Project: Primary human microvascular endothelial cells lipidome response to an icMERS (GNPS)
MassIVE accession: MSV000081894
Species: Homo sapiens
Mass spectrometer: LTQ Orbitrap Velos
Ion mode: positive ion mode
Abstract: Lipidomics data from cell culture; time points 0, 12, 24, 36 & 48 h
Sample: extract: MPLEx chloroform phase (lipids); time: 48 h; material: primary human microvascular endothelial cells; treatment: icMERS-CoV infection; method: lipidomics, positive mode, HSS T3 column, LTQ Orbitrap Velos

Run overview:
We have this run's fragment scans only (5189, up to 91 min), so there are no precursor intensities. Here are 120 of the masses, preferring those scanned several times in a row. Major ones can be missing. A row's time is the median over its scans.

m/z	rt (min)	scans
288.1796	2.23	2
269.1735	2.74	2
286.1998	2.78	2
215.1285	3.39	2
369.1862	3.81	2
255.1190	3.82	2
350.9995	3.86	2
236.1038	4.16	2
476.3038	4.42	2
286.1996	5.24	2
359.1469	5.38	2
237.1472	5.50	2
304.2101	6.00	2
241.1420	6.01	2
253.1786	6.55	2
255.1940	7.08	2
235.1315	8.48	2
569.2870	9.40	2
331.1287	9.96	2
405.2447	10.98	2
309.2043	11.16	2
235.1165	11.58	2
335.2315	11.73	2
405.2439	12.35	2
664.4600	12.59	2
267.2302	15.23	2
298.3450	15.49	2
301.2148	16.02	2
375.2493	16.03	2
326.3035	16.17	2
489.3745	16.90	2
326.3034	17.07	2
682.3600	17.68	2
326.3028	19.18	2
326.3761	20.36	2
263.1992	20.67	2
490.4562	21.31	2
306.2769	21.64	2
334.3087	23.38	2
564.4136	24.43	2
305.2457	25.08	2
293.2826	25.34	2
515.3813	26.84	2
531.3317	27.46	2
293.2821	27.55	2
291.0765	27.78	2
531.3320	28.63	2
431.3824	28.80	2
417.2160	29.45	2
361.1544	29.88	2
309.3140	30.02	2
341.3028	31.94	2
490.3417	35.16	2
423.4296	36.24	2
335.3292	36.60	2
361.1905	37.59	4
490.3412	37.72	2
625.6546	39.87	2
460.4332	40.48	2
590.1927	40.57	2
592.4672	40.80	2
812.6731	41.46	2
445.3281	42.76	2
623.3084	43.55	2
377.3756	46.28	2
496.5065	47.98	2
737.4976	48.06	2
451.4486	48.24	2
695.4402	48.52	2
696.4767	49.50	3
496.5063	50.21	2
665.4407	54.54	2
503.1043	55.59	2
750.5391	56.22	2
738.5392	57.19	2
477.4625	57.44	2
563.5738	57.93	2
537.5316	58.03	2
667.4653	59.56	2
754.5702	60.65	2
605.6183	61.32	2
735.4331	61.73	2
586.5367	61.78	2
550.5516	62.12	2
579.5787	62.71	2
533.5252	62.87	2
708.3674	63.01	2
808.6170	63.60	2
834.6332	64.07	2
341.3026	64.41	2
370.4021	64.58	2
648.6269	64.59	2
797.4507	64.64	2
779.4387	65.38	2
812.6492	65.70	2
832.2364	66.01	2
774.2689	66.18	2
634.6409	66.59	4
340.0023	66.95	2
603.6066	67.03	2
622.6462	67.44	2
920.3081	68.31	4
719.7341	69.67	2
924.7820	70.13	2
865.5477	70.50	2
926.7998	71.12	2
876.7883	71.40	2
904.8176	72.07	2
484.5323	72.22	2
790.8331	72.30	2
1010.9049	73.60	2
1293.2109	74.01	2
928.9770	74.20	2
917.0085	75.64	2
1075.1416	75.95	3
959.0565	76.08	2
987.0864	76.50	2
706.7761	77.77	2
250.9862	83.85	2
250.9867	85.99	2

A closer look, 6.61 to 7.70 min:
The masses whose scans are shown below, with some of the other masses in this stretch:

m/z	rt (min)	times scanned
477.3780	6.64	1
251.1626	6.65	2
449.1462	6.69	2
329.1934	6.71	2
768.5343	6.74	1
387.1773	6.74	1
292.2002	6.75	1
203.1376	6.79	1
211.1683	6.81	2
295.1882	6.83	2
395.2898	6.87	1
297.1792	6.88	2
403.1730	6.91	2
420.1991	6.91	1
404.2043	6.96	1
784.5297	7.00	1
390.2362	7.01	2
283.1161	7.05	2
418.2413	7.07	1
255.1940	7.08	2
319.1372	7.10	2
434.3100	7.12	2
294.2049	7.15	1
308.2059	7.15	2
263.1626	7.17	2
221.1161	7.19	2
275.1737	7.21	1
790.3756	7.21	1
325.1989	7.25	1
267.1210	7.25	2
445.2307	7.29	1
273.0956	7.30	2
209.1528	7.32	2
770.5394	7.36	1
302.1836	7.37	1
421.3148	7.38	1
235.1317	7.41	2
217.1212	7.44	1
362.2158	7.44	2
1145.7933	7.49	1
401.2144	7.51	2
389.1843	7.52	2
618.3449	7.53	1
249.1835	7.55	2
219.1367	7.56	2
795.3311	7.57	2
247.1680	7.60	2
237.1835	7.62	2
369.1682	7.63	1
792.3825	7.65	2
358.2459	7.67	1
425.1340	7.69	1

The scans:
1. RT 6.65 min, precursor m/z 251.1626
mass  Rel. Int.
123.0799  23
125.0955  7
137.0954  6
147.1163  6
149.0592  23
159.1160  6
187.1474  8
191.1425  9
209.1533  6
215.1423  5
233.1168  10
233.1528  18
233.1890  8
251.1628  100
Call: Composition C15H23O3+; not identified further. Estimated probability 1.00.
Peaks: 123.0799: C8H11O+ loss of C7H12O2 | 125.0955: C8H13O+ loss of C7H10O2 | 137.0954: C9H13O+ loss of C6H10O2 | 147.1163: C11H15+ loss of C4H8O3 | 149.0592: C9H9O2+ loss of C6H14O | 159.1160: C12H15+ loss of C3H8O3 | 187.1474: C14H19+ loss of CH2O2 + H2O | 191.1425: C13H19O+ loss of C2H4O2 | 209.1533: C13H21O2+ loss of C2H2O | 215.1423: C15H19O+ loss of 2 H2O | 233.1528: C15H21O2+ loss of H2O | 251.1628: C15H23O3+ (precursor)

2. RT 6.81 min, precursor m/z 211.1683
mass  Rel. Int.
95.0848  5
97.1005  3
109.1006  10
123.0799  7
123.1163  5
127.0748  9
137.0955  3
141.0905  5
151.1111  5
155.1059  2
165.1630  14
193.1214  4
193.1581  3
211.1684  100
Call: C13H23O2+; most likely C13H22O2 as [M+H]+. No structure assigned. Estimated probability 0.97.
Candidates for C13H22O2 [M+H]+, with the chance of each: 2-heptyl-3,4-dimethyl-2H-furan-5-one, CCCCCCCC1OC(=O)C(C)=C1C, p=0.17 | 5-methyl-3-(5-methylheptyl)furan-2(5H)-one, CCC(C)CCCCC1=CC(C)OC1=O, p=0.04 | 3-nonylideneoxolan-2-one, CCCCCCCCC=C1CCOC1=O, p=0.03 | none of these, p=0.76
Peaks: 95.0848: C7H11+ loss of C6H12O2 | 97.1005: C7H13+ loss of C6H10O2 | 109.1006: C8H13+ loss of C5H10O2 | 123.0799: C8H11O+ loss of C5H12O | 123.1163: C9H15+ loss of C4H8O2 | 127.0748: C7H11O2+ loss of C6H12 | 137.0955: C9H13O+ loss of C4H10O | 141.0905: C8H13O2+ loss of C5H10 | 151.1111: C10H15O+ loss of C3H8O | 155.1059: C9H15O2+ loss of C4H8 | 165.1630: C12H21+ loss of CH2O2 | 193.1581: C13H21O+ loss of H2O | 211.1684: C13H23O2+ (precursor)

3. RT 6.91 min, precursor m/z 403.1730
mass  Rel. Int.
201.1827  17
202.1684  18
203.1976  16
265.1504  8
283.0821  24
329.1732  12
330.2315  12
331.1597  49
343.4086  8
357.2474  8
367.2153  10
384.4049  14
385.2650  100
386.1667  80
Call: Ion formula probably C22H27O7+. This scan alone may not settle the call. Much of the strong signal is not assigned to this ion.

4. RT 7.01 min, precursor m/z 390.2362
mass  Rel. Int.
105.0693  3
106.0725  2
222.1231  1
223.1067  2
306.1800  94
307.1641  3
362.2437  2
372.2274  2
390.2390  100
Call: C21H32N3O4+; most likely C21H31N3O4 as [M+H]+. No structure assigned. Estimated probability 0.76.
Peaks: 306.1800: C16H24N3O3+ loss of C5H8O | 390.2390: C21H32N3O4+ (precursor)

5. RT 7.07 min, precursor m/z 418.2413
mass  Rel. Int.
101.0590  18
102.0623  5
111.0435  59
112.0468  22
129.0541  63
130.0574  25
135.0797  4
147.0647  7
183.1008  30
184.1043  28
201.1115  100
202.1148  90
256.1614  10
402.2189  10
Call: Composition C20H36NO8+; not identified further. Estimated probability 0.99.
Peaks: 101.0590: C5H9O2+ | 111.0435: C6H7O2+ | 129.0541: C6H9O3+ | 135.0797: C9H11O+ | 147.0647: C6H11O4+ | 183.1008: C10H15O3+ | 201.1115: C10H17O4+

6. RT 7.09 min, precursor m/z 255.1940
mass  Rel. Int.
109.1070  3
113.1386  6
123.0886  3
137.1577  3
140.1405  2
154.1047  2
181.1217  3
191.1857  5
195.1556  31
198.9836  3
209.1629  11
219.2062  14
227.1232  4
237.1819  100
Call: Ion formula probably C15H27O3+.

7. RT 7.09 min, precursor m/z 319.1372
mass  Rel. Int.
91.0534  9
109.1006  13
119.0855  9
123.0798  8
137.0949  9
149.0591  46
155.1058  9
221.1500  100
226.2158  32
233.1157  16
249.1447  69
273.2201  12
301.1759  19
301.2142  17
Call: Ion formula probably C14H23O8+. This scan alone may not settle the call.

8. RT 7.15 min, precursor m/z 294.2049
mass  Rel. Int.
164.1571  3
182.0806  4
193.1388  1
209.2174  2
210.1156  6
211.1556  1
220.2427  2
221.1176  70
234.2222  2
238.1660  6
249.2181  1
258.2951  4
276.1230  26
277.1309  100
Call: Ion formula probably C17H28NO3+.

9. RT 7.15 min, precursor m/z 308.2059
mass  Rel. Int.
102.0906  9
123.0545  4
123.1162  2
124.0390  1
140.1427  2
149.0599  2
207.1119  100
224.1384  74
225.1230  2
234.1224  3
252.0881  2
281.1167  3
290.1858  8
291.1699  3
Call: No confident formula. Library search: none.

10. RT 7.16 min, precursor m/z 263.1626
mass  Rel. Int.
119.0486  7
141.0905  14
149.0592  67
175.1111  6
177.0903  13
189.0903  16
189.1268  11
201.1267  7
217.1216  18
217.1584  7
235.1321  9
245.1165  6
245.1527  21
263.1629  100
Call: C16H23O3+; most likely C16H22O3 as [M+H]+. No structure assigned. Estimated probability 0.87.
Peaks: 119.0486: C8H7O+ loss of C8H16O2 | 141.0905: C8H13O2+ loss of C8H10O | 149.0592: C9H9O2+ loss of C7H14O | 175.1111: C12H15O+ loss of C4H8O2 | 177.0903: C11H13O2+ loss of C5H10O | 189.0903: C12H13O2+ loss of C4H10O | 189.1268: C13H17O+ loss of C3H6O2 | 201.1267: C14H17O+ loss of C2H6O2 | 217.1216: C14H17O2+ loss of C2H6O | 217.1584: C15H21O+ loss of CH2O2 | 235.1321: C14H19O3+ loss of C2H4 | 245.1527: C16H21O2+ loss of H2O | 263.1629: C16H23O3+ (precursor)

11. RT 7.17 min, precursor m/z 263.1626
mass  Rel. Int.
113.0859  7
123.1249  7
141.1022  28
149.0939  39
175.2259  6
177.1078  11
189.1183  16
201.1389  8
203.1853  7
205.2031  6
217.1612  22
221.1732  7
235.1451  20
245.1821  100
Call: Ion formula probably C16H23O3+. This scan alone may not settle the call. Much of the strong signal is not assigned to this ion.

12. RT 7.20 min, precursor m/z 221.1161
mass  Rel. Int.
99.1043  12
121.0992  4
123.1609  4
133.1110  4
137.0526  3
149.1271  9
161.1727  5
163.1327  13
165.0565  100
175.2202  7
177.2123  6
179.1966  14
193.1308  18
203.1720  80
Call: Composition C13H17O3+; not identified further. This scan alone may not settle the call. Much of the strong signal is not assigned to this ion.

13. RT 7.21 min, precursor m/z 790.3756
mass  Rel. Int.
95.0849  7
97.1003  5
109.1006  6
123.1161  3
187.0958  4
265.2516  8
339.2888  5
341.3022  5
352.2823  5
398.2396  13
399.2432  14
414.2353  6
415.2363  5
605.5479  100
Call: By mass alone: 109.1006 C8H13+, 95.0849 C7H11+. No confident formula. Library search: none.

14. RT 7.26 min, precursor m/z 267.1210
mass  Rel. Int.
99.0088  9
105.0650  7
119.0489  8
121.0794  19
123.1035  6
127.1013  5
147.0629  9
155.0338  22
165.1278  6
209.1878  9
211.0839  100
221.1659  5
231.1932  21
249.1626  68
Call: By mass alone: 155.0338 C7H7O4+, 105.0650 C3H9N2O2+. No confident formula. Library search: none.

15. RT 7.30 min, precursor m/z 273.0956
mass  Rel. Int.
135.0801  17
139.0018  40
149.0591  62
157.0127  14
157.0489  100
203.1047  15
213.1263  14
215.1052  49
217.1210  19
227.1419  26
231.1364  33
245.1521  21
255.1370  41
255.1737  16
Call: By mass alone: 157.0127 C6H5O5+, 135.0801 C9H11O+. No confident formula. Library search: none.

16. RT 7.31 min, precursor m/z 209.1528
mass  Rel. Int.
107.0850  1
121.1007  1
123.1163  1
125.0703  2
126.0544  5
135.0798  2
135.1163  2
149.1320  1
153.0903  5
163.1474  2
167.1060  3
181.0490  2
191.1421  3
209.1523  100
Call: C13H21O2+; most likely C13H20O2 as [M+H]+. No structure assigned. Estimated probability 0.84.
Peaks: 107.0850: C8H11+ loss of C5H10O2 | 121.1007: C9H13+ loss of C4H8O2 | 123.1163: C9H15+ loss of C4H6O2 | 135.0798: C9H11O+ loss of C4H10O | 135.1163: C10H15+ loss of C3H6O2 | 149.1320: C11H17+ loss of C2H4O2 | 153.0903: C9H13O2+ loss of C4H8 | 163.1474: C12H19+ loss of CH2O2 | 167.1060: C10H15O2+ loss of C3H6 | 191.1421: C13H19O+ loss of H2O | 209.1523: C13H21O2+ (precursor)

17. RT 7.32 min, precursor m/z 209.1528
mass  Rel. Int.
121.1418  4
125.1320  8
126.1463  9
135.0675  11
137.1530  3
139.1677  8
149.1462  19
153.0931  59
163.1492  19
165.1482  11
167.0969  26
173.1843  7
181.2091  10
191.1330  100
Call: Composition C13H21O2+; not identified further. This scan alone may not settle the call. Much of the strong signal is not assigned to this ion.

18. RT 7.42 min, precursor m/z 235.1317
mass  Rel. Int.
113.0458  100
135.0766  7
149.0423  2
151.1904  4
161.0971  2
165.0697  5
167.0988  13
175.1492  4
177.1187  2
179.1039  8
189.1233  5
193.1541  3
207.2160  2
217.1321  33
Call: Composition C14H19O3+; not identified further. This scan alone may not settle the call. Much of the strong signal is not assigned to this ion.

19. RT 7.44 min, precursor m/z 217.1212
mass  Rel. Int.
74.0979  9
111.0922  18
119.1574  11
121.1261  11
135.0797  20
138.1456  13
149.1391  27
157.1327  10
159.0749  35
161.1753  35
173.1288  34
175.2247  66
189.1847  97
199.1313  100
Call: Composition C14H17O2+; not identified further. This scan alone may not settle the call. Much of the strong signal is not assigned to this ion.

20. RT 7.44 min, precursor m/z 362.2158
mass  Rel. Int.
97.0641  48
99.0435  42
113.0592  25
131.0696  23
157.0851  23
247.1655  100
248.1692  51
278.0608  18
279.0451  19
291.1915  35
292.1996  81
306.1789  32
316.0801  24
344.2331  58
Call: Ion formula probably C17H32NO7+. The call may need more than this one scan.

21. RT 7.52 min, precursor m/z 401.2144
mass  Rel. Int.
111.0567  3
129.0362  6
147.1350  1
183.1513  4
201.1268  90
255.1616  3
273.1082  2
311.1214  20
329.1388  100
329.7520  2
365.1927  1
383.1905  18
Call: Composition C20H33O8+; not identified further. This scan alone may not settle the call. Much of the strong signal is not assigned to this ion.

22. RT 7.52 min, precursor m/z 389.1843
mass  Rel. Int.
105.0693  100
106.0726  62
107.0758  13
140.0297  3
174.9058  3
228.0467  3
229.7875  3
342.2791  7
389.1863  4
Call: By mass alone: 105.0693 C8H9+. Tentative formulas, best first: C24H25N2O3+, score 0.44. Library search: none.

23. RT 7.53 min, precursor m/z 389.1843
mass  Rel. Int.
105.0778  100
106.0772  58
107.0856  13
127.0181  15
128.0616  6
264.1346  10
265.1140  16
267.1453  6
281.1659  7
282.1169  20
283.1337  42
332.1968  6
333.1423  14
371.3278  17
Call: By mass alone: 107.0856 C8H11+. No confident formula. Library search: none.

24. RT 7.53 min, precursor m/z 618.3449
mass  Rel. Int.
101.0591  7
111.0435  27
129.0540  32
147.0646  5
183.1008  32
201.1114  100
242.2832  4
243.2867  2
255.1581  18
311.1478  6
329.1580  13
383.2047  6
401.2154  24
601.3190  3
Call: Likely (AA-BD)3 cyclic, O=C1CCCCC(=O)OCCCCOC(=O)CCCCC(=O)OCCCCOC(=O)CCCCC(=O)OCCCCO1 (C30H48O12, [M+NH4]+). Estimated probability 0.82. Class: Carboxylic acids and derivatives.
Candidates for C30H48O12 [M+NH4]+, with the chance of each: (AA-BD)3 cyclic, O=C1CCCCC(=O)OCCCCOC(=O)CCCCC(=O)OCCCCOC(=O)CCCCC(=O)OCCCCO1, p=0.82 | none of these, p=0.18
Peaks: 101.0591: C5H9O2+ | 111.0435: C6H7O2+ | 129.0540: C6H9O3+ | 147.0646: C6H11O4+ | 183.1008: C10H15O3+ | 201.1114: C10H17O4+ | 255.1581: C14H23O4+ | 311.1478: C16H23O6+ | 329.1580: C16H25O7+ | 383.2047: C20H31O7+ | 401.2154: C20H33O8+

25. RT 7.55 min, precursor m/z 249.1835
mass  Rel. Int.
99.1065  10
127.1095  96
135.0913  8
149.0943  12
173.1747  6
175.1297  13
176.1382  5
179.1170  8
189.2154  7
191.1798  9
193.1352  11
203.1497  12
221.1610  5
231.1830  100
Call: Composition C16H25O2+; not identified further. This scan alone may not settle the call. Much of the strong signal is not assigned to this ion.

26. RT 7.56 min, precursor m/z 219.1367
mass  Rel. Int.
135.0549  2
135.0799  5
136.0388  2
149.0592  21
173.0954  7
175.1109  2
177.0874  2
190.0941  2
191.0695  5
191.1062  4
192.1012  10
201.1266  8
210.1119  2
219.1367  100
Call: C14H19O2+; most likely C14H18O2 as [M+H]+. No structure assigned. Estimated probability 0.87.
Peaks: 135.0799: C9H11O+ loss of C5H8O | 149.0592: C9H9O2+ loss of C5H10 | 173.0954: C12H13O+ loss of C2H6O | 175.1109: C12H15O+ loss of C2H4O | 191.1062: C12H15O2+ loss of C2H4 | 201.1266: C14H17O+ loss of H2O | 219.1367: C14H19O2+ (precursor)

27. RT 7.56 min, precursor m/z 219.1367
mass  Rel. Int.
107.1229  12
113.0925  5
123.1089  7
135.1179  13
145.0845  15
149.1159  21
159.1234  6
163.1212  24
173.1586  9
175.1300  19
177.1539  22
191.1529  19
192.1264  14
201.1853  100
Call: Composition C14H19O2+; not identified further. This scan alone may not settle the call. Much of the strong signal is not assigned to this ion.

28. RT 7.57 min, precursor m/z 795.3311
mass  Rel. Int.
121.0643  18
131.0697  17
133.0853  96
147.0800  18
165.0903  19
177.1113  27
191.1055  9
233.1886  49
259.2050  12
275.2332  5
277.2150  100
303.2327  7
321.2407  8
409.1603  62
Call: Ion formula probably C44H52NaO12+. Estimated probability 0.51.
Peaks: 121.0643: C8H9O+ | 131.0697: C6H11O3+ | 147.0800: C10H11O+ | 165.0903: C10H13O2+ | 191.1055: C12H15O2+ | 233.1886: C16H25O+ | 259.2050: C18H27O+ | 275.2332: C17H32NaO+ | 277.2150: C18H29O2+ | 321.2407: C20H33O3+ | 409.1603: C22H26NaO6+

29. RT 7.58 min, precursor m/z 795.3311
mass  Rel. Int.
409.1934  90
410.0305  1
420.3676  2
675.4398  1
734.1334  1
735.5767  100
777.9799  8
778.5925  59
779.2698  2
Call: Ion formula probably C44H52NaO12+. Much of the strong signal is not assigned to this ion.

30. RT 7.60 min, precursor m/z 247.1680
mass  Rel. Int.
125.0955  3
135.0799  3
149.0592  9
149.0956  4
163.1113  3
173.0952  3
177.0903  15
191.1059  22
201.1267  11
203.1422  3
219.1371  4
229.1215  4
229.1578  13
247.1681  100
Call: Composition C16H23O2+; not identified further. Estimated probability 1.00.
Peaks: 125.0955: C8H13O+ loss of C8H10O | 135.0799: C9H11O+ loss of C7H12O | 149.0592: C9H9O2+ loss of C7H14 | 149.0956: C10H13O+ loss of C6H10O | 163.1113: C11H15O+ loss of C5H8O | 173.0952: C12H13O+ loss of C4H10O | 177.0903: C11H13O2+ loss of C5H10 | 191.1059: C12H15O2+ loss of C4H8 | 201.1267: C14H17O+ loss of C2H6O | 203.1422: C14H19O+ loss of C2H4O | 219.1371: C14H19O2+ loss of C2H4 | 229.1578: C16H21O+ loss of H2O | 247.1681: C16H23O2+ (precursor)

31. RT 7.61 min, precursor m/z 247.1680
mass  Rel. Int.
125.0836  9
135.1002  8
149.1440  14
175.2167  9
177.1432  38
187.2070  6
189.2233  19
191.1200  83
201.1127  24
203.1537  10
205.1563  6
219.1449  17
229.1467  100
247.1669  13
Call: Composition C16H23O2+; not identified further. This scan alone may not settle the call. Much of the strong signal is not assigned to this ion.

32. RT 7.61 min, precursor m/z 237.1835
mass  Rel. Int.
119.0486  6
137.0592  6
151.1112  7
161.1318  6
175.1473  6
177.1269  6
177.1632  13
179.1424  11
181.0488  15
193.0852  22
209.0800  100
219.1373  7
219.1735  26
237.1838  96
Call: C15H25O2+; most likely C15H24O2 as [M+H]+. No structure assigned.

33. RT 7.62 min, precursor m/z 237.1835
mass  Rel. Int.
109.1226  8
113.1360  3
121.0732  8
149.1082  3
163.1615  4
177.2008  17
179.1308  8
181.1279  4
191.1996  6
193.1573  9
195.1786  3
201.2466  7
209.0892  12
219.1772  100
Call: Ion formula probably C15H25O2+. Much of the strong signal is not assigned to this ion.

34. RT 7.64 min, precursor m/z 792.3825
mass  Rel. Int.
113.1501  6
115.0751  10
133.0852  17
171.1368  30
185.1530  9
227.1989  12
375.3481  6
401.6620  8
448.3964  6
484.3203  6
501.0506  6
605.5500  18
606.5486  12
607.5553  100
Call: By mass alone: 133.0852 C6H13O3+, 115.0751 C6H11O2+. Possible markers: 133.0852 (polyethylene glycol unit). No confident formula. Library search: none.

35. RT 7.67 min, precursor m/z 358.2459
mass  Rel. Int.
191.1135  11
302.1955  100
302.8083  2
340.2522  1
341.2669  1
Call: Ion formula probably C21H32N3O2+. This scan alone may not settle the call. Much of the strong signal is not assigned to this ion.

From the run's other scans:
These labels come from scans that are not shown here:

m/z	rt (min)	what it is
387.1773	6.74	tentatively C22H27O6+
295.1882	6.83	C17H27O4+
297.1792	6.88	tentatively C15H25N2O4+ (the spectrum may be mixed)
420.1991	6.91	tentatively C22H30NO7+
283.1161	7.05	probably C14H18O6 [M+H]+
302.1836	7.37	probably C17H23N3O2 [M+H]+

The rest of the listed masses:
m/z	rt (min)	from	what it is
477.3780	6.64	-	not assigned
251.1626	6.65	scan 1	C15H23O3+
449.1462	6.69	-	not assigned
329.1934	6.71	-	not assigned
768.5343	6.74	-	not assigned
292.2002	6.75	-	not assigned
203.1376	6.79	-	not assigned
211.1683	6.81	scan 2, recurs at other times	probably C13H22O2 [M+H]+ (perhaps background, or a peak's tail)
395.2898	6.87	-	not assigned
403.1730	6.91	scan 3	tentatively C22H27O7+ (the spectrum may be mixed)
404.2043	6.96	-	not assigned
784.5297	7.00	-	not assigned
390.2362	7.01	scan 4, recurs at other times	probably C21H31N3O4 [M+H]+ (perhaps background, or a peak's tail)
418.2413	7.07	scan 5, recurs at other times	C20H36NO8+ (perhaps background, or a peak's tail)
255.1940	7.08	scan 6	tentatively C15H27O3+
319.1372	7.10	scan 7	tentatively C14H23O8+
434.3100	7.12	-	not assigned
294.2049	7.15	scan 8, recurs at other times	tentatively C17H28NO3+ (perhaps background, or a peak's tail)
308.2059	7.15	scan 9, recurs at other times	not assigned (perhaps background, or a peak's tail)
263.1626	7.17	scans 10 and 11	probably C16H22O3 [M+H]+
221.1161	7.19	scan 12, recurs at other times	probably C13H17O3+ (the spectrum may be mixed) (perhaps background, or a peak's tail)
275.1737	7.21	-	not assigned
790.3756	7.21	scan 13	not assigned
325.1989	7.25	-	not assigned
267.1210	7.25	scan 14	not assigned
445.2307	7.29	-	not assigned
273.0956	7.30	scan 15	not assigned
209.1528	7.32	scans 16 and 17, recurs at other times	probably C13H20O2 [M+H]+ (perhaps background, or a peak's tail)
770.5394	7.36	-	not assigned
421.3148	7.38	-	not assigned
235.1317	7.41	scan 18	probably C14H19O3+ (the spectrum may be mixed)
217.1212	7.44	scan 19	probably C14H17O2+ (the spectrum may be mixed)
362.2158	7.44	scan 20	tentatively C17H32NO7+
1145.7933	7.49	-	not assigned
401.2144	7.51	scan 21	probably C20H33O8+ (the spectrum may be mixed)
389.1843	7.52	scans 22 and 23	not assigned
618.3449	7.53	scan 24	likely (AA-BD)3 cyclic, C30H48O12 [M+NH4]+, usually a lab contaminant
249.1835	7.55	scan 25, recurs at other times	probably C16H25O2+ (the spectrum may be mixed) (perhaps background, or a peak's tail)
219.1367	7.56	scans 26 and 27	probably C14H18O2 [M+H]+
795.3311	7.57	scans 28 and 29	tentatively C44H52NaO12+
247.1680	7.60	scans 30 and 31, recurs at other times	C16H23O2+ (perhaps background, or a peak's tail)
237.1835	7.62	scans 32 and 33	probably C15H24O2 [M+H]+
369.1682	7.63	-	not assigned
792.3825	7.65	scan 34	not assigned
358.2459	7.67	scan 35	tentatively C21H32N3O2+ (the spectrum may be mixed)
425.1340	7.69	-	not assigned